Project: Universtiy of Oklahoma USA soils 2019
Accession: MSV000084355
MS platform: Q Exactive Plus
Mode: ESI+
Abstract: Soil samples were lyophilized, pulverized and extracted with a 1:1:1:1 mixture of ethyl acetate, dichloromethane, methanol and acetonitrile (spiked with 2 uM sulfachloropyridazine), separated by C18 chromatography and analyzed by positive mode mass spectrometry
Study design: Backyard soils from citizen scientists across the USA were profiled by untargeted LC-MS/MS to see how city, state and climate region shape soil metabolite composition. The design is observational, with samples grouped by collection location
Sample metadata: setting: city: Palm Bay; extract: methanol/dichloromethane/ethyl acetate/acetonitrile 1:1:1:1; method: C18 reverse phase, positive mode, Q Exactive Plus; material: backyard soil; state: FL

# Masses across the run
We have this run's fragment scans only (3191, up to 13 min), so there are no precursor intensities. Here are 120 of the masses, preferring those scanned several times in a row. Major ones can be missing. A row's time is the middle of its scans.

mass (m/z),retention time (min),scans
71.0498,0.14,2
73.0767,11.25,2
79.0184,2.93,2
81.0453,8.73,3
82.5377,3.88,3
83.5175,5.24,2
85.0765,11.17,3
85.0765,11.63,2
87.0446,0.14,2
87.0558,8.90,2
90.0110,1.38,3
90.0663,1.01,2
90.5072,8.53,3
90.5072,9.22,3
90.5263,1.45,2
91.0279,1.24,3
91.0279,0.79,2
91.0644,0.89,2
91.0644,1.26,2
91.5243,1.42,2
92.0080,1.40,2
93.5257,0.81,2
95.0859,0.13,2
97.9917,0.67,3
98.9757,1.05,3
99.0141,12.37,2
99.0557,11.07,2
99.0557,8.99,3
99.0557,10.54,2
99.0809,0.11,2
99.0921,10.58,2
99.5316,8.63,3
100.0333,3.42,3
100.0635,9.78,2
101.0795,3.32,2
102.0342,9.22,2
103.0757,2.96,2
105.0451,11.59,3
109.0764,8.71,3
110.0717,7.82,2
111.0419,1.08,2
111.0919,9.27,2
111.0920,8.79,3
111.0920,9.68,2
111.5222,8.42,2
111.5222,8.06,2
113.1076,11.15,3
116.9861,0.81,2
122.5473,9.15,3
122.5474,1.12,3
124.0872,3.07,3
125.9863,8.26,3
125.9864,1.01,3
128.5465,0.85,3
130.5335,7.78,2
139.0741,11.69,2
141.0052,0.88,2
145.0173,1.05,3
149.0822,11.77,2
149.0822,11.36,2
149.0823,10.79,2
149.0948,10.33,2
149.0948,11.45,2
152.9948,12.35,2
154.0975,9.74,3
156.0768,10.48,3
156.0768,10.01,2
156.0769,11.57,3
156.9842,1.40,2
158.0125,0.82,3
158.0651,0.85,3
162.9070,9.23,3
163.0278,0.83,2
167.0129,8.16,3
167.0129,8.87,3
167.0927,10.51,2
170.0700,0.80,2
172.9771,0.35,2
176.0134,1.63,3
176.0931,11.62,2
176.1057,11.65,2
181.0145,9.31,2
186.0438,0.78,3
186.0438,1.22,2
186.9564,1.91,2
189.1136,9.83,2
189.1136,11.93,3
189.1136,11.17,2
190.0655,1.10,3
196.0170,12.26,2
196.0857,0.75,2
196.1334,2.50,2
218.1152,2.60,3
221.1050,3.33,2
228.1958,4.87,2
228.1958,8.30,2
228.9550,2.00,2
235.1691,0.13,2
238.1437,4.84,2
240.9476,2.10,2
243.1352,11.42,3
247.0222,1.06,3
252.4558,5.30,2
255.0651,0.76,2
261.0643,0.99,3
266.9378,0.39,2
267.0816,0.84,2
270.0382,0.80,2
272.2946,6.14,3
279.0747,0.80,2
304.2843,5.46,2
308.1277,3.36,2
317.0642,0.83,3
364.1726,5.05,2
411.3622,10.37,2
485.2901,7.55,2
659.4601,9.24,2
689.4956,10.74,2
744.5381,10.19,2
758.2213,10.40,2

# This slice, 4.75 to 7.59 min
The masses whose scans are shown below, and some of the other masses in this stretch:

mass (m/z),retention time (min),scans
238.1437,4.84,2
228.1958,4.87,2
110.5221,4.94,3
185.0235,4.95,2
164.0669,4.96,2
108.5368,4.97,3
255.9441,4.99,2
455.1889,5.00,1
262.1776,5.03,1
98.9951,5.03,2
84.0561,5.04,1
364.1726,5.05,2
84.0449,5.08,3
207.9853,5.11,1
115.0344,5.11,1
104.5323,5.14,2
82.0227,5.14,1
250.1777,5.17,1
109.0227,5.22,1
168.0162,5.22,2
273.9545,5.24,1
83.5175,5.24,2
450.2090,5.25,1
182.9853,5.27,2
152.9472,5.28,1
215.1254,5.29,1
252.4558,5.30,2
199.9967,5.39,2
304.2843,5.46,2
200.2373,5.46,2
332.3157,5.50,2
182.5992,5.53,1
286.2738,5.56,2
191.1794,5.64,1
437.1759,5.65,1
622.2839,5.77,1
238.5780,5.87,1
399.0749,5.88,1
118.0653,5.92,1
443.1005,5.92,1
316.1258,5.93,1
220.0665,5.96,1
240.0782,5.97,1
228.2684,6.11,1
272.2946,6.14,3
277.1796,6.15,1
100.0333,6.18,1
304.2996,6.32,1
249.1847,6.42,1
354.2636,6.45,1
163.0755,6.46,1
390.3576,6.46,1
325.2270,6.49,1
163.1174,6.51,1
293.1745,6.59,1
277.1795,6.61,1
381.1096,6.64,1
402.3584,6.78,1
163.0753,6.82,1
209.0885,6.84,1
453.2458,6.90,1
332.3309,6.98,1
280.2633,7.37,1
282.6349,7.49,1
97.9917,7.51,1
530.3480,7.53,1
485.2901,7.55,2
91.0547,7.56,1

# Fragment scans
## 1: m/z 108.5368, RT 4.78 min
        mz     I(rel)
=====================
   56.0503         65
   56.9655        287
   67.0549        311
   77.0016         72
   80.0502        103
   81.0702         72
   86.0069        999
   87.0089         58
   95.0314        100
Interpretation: No confident match or formula.

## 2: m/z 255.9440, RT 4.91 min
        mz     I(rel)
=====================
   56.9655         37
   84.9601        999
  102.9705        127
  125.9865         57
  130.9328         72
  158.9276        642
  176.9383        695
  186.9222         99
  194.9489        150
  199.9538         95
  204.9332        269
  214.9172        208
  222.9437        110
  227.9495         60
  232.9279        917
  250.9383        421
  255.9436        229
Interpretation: Reads as inorganic or metal-containing ion. (p = 0.80)

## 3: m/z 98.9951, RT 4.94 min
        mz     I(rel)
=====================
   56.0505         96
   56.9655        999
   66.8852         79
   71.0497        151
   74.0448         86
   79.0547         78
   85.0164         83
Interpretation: Reads as inorganic or metal-containing ion. This scan alone may not settle the call. (p = 0.78)

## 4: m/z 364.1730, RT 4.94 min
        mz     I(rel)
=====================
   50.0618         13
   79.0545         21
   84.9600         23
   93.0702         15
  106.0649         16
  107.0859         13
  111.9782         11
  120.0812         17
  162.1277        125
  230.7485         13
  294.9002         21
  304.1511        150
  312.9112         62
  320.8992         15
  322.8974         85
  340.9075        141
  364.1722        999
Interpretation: Tentative composition C17H27NNaO6+.

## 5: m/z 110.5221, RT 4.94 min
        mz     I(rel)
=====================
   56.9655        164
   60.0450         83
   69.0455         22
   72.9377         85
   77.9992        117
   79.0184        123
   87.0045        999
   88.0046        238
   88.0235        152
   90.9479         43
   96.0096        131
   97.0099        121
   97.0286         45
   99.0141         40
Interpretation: No confident match or formula.

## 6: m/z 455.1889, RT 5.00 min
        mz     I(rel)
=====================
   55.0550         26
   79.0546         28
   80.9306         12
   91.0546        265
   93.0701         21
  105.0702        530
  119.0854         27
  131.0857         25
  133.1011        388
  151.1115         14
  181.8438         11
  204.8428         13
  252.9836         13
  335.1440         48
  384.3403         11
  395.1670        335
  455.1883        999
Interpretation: C20H32NaO10+; most likely C20H32O10 as [M+Na]+. No structure assigned. (p = 0.75).
Peak formulas, by exact mass: 55.0550 C4H7+ | 79.0546 C6H7+ | 91.0546 C7H7+ | 105.0702 C8H9+ | 119.0854 C9H11+ | 131.0857 C10H11+ | 133.1011 C10H13+ | 395.1670 C18H28NaO8+ | 455.1883 C20H32NaO10+ precursor

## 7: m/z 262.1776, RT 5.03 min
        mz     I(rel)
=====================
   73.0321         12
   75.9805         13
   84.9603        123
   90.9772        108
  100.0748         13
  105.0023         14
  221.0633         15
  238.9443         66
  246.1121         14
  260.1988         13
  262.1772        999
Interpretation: Reads as inorganic or metal-containing ion. (p = 0.80)

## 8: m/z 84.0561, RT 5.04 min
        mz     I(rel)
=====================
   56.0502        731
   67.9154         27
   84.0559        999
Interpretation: Tentative composition C3H6N3+. This scan alone may not settle the call.

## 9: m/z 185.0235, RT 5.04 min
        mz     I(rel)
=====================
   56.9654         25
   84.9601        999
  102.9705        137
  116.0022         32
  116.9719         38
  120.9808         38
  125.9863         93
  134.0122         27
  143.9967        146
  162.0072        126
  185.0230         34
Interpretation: Likely calcium adduct ion: CaC5H9N2O3+. (p = 0.93)

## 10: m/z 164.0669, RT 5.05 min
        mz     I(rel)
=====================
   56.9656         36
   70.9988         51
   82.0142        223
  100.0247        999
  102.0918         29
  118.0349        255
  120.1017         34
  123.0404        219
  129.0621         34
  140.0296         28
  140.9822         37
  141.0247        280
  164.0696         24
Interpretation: Likely magnesium adduct ion: MgC6H10N3O+. (p = 0.56)

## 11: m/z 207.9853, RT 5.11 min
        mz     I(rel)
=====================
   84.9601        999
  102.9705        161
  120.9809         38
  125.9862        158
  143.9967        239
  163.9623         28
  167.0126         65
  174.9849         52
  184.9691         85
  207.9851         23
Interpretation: Reads as inorganic or metal-containing ion. (p = 0.80)

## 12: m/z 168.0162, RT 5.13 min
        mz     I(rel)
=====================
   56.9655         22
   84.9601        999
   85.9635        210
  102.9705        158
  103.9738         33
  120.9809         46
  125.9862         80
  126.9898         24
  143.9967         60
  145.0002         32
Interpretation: Reads as inorganic or metal-containing ion. (p = 0.80)

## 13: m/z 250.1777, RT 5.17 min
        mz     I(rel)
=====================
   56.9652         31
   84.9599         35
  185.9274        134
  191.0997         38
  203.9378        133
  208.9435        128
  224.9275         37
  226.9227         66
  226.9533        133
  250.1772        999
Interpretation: Reads as inorganic or metal-containing ion. (p = 0.80)

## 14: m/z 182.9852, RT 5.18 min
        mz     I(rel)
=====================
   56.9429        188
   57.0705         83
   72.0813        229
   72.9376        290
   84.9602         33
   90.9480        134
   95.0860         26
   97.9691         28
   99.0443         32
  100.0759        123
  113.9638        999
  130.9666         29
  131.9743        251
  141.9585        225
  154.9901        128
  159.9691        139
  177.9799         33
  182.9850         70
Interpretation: Likely iron adduct ion: FeC5H7N2O2+. (p = 0.82)

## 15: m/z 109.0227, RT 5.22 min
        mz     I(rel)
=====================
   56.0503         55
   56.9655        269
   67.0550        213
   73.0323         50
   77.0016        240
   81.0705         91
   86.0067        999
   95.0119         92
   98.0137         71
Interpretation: No annotation.

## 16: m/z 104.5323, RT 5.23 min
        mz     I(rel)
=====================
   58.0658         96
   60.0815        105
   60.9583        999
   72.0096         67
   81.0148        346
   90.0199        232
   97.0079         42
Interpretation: No annotation.

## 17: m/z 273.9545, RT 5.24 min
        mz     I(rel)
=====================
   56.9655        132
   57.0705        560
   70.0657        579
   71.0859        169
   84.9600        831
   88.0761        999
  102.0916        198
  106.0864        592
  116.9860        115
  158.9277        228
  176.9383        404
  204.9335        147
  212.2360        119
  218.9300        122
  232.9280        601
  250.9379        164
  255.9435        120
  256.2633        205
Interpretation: Losses from the precursor: H2O to 255.9435. Low-mass fragments fit 71.0859 C5H11+, 70.0657 C4H8N+, 57.0705 C4H9+.

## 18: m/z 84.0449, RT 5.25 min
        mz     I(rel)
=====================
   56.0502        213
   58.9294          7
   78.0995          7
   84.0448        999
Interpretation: C4H6NO+; most likely C4H5NO as [M+H]+. No structure assigned. This scan alone may not settle the call. (p = 0.75).
Peak formulas, by exact mass: 56.0502 C3H6N+ | 84.0448 C4H6NO+ precursor

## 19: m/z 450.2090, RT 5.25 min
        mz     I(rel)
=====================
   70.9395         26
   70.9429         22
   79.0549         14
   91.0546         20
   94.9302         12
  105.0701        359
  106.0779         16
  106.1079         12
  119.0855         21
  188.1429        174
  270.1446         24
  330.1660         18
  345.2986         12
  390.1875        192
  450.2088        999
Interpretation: Candidate ion formulas, none certain: C18H32N3O10+ 0.22. Losses from the precursor: C2H4O2 to 390.1875. Low-mass fragments fit 119.0855 C9H11+, 105.0701 C8H9+, 91.0546 C7H7+.

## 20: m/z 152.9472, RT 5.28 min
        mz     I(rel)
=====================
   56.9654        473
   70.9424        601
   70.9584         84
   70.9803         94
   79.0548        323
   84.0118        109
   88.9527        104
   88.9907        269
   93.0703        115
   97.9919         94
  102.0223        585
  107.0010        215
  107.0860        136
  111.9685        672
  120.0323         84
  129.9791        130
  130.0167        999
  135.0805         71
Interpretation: Not annotated.

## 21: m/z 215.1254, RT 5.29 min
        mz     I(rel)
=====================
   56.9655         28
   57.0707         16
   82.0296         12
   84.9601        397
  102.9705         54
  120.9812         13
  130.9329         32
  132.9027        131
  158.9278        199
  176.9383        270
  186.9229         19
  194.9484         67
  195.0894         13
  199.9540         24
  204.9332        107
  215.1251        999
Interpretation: Reads as inorganic or metal-containing ion. (p = 0.80)

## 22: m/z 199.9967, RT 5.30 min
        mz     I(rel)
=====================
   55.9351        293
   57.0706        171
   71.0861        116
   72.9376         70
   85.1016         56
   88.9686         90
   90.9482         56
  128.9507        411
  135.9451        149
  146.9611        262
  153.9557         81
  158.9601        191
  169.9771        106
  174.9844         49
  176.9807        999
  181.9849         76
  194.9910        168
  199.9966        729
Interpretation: Reads as inorganic or metal-containing ion. (p = 0.80)

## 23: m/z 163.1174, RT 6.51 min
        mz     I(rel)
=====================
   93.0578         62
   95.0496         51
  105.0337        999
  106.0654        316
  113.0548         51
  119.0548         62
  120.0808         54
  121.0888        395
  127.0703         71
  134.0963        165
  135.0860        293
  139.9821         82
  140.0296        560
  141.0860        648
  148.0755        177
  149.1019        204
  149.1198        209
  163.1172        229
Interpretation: Losses from the precursor: C2H4 to 135.0860.

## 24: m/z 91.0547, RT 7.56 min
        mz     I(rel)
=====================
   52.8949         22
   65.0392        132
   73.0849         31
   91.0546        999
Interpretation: Composition C7H7+; not identified further. This scan alone may not settle the call. (p = 0.91).
Peak formulas, by exact mass: 65.0392 C5H5+ | 91.0546 C7H7+ precursor

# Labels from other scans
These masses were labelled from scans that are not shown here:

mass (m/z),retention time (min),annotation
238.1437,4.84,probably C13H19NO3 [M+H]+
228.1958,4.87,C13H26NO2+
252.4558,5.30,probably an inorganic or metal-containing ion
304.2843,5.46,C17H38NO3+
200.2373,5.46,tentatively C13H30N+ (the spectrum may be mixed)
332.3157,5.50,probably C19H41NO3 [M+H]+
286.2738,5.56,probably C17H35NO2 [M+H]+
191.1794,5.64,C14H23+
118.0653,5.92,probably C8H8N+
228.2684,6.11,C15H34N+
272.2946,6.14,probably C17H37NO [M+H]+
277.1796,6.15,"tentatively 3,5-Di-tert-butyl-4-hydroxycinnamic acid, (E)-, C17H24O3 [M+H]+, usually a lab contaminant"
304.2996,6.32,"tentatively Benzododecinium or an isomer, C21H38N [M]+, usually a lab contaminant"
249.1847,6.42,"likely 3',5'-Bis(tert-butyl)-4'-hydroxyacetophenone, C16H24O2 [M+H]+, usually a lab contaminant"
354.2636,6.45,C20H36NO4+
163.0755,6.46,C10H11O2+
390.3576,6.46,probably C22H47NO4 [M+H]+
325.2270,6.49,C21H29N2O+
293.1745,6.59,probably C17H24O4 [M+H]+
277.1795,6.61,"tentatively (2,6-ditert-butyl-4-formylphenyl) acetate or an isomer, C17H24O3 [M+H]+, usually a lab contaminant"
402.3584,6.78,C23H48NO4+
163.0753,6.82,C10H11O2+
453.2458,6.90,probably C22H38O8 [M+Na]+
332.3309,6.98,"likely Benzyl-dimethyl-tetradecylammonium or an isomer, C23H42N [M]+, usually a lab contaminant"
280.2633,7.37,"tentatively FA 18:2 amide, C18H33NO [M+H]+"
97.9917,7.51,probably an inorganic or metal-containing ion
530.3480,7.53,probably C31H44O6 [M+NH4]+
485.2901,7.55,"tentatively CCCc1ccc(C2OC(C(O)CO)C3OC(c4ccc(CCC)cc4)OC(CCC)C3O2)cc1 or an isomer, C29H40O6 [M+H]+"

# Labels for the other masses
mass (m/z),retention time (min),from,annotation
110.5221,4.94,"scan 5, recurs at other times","unassigned (perhaps background, or a peak's tail)"
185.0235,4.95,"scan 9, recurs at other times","probably a calcium adduct ion (perhaps background, or a peak's tail)"
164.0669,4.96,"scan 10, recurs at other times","probably a magnesium adduct ion (perhaps background, or a peak's tail)"
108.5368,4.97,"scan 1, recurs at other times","unassigned (perhaps background, or a peak's tail)"
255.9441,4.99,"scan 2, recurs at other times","probably an inorganic or metal-containing ion (perhaps background, or a peak's tail)"
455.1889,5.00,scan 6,probably C20H32O10 [M+Na]+
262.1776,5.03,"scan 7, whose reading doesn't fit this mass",unassigned
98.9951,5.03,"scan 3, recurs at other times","probably an inorganic or metal-containing ion (perhaps background, or a peak's tail)"
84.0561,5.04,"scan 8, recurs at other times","tentatively C3H6N3+ (perhaps background, or a peak's tail)"
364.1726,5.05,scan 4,tentatively C17H27NNaO6+
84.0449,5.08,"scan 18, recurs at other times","probably C4H5NO [M+H]+ (perhaps background, or a peak's tail)"
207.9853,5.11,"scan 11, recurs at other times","probably an inorganic or metal-containing ion (perhaps background, or a peak's tail)"
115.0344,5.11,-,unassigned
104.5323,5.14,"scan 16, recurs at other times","unassigned (perhaps background, or a peak's tail)"
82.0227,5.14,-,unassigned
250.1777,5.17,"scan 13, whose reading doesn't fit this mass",unassigned
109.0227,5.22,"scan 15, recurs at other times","unassigned (perhaps background, or a peak's tail)"
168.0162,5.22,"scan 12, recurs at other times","probably an inorganic or metal-containing ion (perhaps background, or a peak's tail)"
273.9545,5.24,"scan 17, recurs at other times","unassigned (perhaps background, or a peak's tail)"
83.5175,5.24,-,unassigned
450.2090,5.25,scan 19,unassigned
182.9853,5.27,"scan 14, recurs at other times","probably an iron adduct ion (perhaps background, or a peak's tail)"
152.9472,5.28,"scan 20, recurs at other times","unassigned (perhaps background, or a peak's tail)"
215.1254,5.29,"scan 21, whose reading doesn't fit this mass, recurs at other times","unassigned (perhaps background, or a peak's tail)"
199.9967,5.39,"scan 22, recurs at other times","probably an inorganic or metal-containing ion (perhaps background, or a peak's tail)"
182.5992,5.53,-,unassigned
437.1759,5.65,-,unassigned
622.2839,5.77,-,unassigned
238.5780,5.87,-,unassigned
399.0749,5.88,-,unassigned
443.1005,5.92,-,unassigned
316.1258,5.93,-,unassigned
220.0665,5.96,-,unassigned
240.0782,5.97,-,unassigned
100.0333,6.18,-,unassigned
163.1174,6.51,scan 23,unassigned
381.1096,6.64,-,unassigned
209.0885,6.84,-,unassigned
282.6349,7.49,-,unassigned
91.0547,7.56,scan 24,probably C7H7+